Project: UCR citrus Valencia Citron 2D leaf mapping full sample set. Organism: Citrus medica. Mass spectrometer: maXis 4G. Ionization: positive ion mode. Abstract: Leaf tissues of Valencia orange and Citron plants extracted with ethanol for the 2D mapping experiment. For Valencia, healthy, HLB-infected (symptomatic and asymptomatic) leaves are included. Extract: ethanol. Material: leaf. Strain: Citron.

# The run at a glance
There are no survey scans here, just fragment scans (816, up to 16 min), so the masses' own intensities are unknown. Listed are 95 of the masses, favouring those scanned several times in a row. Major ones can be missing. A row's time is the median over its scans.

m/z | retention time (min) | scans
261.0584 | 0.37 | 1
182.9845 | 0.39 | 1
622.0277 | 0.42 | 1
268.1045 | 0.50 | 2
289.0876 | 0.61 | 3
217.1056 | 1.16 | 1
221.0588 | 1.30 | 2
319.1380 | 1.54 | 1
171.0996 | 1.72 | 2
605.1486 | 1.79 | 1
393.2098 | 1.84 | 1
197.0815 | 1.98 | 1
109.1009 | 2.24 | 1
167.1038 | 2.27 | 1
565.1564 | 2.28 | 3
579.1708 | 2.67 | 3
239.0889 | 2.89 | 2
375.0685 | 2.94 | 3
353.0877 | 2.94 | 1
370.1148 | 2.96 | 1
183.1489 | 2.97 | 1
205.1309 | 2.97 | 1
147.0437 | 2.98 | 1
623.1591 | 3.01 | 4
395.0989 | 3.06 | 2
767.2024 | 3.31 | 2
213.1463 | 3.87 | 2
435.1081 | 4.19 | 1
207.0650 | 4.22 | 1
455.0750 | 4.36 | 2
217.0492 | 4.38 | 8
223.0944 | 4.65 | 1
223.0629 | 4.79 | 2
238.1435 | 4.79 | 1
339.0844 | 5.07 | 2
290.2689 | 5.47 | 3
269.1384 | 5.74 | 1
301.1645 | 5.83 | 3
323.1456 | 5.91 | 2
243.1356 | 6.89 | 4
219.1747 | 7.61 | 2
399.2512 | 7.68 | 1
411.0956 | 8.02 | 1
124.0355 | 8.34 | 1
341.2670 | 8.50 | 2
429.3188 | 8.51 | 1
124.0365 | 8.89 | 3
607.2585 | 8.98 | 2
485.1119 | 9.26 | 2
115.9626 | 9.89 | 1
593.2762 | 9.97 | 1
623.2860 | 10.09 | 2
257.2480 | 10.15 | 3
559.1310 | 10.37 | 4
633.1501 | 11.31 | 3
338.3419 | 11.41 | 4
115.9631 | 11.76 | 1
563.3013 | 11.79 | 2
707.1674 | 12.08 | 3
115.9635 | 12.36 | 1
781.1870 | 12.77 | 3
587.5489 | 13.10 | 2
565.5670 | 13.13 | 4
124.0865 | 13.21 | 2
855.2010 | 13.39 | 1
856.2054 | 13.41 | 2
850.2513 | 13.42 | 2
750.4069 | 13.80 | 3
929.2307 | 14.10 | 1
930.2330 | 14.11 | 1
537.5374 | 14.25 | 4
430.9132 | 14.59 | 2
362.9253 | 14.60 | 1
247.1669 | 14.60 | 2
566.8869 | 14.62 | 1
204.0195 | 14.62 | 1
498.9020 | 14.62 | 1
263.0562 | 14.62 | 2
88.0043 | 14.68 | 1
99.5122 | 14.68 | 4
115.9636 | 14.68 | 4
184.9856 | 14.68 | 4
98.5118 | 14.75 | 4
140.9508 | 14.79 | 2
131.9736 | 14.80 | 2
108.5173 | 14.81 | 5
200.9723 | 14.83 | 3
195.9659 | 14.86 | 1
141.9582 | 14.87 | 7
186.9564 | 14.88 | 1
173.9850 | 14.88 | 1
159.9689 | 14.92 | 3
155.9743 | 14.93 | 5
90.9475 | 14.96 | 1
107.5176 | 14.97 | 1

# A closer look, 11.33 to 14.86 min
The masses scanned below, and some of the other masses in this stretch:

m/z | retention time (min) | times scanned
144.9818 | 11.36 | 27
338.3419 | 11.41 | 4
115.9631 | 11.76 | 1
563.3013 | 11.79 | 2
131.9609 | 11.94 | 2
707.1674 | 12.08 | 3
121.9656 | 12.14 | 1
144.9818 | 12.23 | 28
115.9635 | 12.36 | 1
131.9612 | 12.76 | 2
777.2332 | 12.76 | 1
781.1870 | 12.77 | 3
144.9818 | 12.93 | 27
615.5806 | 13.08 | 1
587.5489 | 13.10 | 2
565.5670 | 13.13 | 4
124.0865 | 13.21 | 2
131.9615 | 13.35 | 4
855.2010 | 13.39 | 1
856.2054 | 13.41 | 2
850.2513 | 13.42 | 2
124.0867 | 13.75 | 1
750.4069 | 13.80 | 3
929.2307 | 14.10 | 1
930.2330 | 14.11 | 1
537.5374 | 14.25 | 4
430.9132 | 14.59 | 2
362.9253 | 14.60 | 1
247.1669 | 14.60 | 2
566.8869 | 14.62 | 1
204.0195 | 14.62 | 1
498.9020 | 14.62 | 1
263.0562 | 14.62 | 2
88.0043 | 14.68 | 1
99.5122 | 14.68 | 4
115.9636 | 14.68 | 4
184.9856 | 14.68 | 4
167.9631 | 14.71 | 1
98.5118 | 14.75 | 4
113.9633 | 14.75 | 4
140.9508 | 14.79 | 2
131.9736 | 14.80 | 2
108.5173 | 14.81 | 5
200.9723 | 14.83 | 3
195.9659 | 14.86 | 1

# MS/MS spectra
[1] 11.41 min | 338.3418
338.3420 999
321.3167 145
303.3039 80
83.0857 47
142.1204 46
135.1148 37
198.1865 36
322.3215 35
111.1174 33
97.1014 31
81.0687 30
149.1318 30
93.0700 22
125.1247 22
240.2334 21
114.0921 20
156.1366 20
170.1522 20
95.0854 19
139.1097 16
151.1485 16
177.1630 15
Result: Tentatively the lipid FA 22:1 amide (C22H43NO, [M+H]+).
Fragment ions: 338.3420 = C22H44NO+ precursor | 321.3167 = C22H41O+ (NH3 lost) | 303.3039 = C22H39+ (H2O + NH3 lost) | 240.2334 = C15H30NO+ (C7H14 lost) | 177.1630 = C13H21+ | 170.1522 = C10H20NO+ (C12H24 lost) | 156.1366 = C9H18NO+ (C13H26 lost) | 151.1485 = C11H19+ (C11H25NO lost) | 149.1318 = C11H17+ | 114.0921 = C6H12NO+ | 111.1174 = C8H15+ | 97.1014 = C7H13+ | 95.0854 = C7H11+ | 93.0700 = C7H9+ | 83.0857 = C6H11+ | 81.0687 = C6H9+

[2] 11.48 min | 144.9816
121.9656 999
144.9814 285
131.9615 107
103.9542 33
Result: Reads as inorganic or metal-containing ion.

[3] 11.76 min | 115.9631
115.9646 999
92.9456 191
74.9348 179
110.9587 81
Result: Reads as inorganic or metal-containing ion.

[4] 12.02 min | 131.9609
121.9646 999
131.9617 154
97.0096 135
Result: Reads as inorganic or metal-containing ion. This scan alone may not settle the call.

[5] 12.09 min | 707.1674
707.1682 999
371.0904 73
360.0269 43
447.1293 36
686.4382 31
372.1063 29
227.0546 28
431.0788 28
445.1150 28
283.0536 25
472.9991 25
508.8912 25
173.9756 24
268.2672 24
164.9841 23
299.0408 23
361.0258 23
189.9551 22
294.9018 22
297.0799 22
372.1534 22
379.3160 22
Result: Formula candidates: C32H35O16S+, score 0.09. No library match.

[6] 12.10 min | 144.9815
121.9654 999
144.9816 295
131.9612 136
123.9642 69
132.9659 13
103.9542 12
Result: Reads as inorganic or metal-containing ion.

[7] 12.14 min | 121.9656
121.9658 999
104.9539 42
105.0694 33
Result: Reads as inorganic or metal-containing ion. This scan alone may not settle the call.

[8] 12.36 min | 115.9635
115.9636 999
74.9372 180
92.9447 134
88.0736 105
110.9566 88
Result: Reads as inorganic or metal-containing ion. This scan alone may not settle the call.

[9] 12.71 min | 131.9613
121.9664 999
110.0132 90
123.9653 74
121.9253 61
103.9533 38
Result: Reads as inorganic or metal-containing ion. This scan alone may not settle the call.

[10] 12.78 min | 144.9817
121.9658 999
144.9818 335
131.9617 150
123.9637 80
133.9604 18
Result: Reads as inorganic or metal-containing ion.

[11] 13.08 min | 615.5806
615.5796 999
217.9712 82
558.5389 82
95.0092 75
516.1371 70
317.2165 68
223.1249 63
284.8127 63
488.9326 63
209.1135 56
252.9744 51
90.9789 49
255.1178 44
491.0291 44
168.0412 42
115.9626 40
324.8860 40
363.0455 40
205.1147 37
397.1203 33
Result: Best ion formula, uncertain: C38H76N2NaO2+. Another ion of the same compound would help confirm this.

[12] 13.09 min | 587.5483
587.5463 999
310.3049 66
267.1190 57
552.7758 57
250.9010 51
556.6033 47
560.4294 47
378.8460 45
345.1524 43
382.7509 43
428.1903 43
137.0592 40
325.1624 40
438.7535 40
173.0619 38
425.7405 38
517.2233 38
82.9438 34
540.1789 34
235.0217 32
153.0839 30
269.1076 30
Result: The ion is C36H72N2NaO2+. Another ion of the same compound would help confirm this.

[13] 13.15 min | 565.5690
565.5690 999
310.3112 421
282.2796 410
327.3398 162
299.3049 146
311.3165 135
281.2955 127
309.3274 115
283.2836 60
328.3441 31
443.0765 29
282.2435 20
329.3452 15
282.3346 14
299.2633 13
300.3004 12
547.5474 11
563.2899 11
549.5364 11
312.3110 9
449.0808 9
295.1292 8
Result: Likely N-[2-(hexadecanoylamino)ethyl]octadecanamide, CCCCCCCCCCCCCCCCCC(=O)NCCNC(=O)CCCCCCCCCCCCCCC or a close isomer (C36H72N2O2, [M+H]+).
Fragment ions: 565.5690 = C36H73N2O2+ precursor | 310.3112 = C20H40NO+ | 309.3274 = C20H41N2+ | 299.3049 = C18H39N2O+ | 282.2796 = C18H36NO+ | 282.2435 = C17H32NO2+ | 281.2955 = C18H37N2+

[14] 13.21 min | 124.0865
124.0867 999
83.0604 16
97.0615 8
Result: Best ion formula, uncertain: C6H10N3+. This scan alone may not settle the call.
Fragment ions: 124.0867 = C6H10N3+ precursor | 83.0604 = C4H7N2+ (C2H3N lost)

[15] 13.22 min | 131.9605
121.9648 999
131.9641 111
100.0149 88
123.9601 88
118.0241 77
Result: Reads as inorganic or metal-containing ion. This scan alone may not settle the call.

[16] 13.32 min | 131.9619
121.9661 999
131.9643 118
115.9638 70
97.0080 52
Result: Reads as inorganic or metal-containing ion. This scan alone may not settle the call.

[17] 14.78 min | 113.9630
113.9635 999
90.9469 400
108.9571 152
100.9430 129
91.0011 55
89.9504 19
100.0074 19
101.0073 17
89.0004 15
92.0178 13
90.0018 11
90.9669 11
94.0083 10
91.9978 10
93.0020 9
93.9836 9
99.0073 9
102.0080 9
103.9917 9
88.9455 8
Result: Reads as inorganic or metal-containing ion.

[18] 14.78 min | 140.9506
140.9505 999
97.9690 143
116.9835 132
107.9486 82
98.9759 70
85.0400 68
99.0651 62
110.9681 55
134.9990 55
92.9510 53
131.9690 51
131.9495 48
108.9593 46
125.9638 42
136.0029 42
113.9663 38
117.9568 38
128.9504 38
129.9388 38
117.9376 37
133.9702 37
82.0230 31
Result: No formula scored well. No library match.

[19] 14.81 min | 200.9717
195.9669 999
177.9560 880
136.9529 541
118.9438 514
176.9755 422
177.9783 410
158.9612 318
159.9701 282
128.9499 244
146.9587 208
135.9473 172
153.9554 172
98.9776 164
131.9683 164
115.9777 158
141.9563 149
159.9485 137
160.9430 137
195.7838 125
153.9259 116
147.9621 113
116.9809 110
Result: Reads as inorganic or metal-containing ion.

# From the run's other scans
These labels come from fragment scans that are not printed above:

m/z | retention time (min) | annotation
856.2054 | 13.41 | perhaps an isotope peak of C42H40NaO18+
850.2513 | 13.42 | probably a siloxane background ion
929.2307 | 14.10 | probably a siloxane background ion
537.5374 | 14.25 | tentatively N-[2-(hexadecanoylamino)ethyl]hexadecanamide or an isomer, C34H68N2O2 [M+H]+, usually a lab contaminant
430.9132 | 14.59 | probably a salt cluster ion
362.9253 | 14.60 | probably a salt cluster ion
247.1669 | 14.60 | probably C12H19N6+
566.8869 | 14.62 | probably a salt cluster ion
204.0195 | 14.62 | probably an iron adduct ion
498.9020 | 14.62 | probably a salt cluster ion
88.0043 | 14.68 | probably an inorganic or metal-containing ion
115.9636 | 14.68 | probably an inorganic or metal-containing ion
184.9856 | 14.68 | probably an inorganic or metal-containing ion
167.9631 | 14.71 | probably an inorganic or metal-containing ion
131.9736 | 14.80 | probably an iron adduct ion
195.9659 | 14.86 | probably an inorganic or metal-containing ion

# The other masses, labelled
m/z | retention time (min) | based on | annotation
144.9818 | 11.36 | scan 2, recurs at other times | probably an inorganic or metal-containing ion (perhaps background, or a peak's tail)
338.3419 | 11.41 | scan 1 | tentatively FA 22:1 amide, C22H43NO [M+H]+, usually a lab contaminant
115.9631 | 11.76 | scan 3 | probably an inorganic or metal-containing ion
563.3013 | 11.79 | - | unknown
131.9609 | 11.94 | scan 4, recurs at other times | probably an inorganic or metal-containing ion (perhaps background, or a peak's tail)
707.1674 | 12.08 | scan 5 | unknown
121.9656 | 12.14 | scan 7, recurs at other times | probably an inorganic or metal-containing ion (perhaps background, or a peak's tail)
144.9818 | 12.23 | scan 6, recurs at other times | probably an inorganic or metal-containing ion (perhaps background, or a peak's tail)
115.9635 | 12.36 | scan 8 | probably an inorganic or metal-containing ion
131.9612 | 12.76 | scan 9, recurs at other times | probably an inorganic or metal-containing ion (perhaps background, or a peak's tail)
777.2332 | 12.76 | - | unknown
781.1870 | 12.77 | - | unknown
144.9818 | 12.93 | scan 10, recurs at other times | probably an inorganic or metal-containing ion (perhaps background, or a peak's tail)
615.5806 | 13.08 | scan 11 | tentatively C38H76N2NaO2+
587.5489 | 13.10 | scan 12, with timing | probably [M+Na]+ of the molecule that gives 565.5670 (likely N-[2-(hexadecanoylamino)ethyl]octadecanamide or an isomer), usually a lab contaminant
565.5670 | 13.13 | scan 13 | likely N-[2-(hexadecanoylamino)ethyl]octadecanamide or an isomer, C36H72N2O2 [M+H]+, usually a lab contaminant
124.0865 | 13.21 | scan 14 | tentatively C6H10N3+
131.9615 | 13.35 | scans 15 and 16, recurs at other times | probably an inorganic or metal-containing ion (perhaps background, or a peak's tail)
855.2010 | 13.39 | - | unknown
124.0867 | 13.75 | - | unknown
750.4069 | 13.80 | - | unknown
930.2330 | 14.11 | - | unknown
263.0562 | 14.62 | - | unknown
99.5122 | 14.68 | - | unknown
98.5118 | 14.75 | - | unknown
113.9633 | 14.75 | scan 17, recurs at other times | probably an inorganic or metal-containing ion (perhaps background, or a peak's tail)
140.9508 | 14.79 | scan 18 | unknown
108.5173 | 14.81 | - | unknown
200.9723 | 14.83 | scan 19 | probably an inorganic or metal-containing ion

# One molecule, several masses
- At 13.13 min, 2 masses probably come from one molecule, likely N-[2-(hexadecanoylamino)ethyl]octadecanamide or an isomer (C36H72N2O2), usually a lab contaminant: 565.5670 [M+H]+ and 587.5489 [M+Na]+.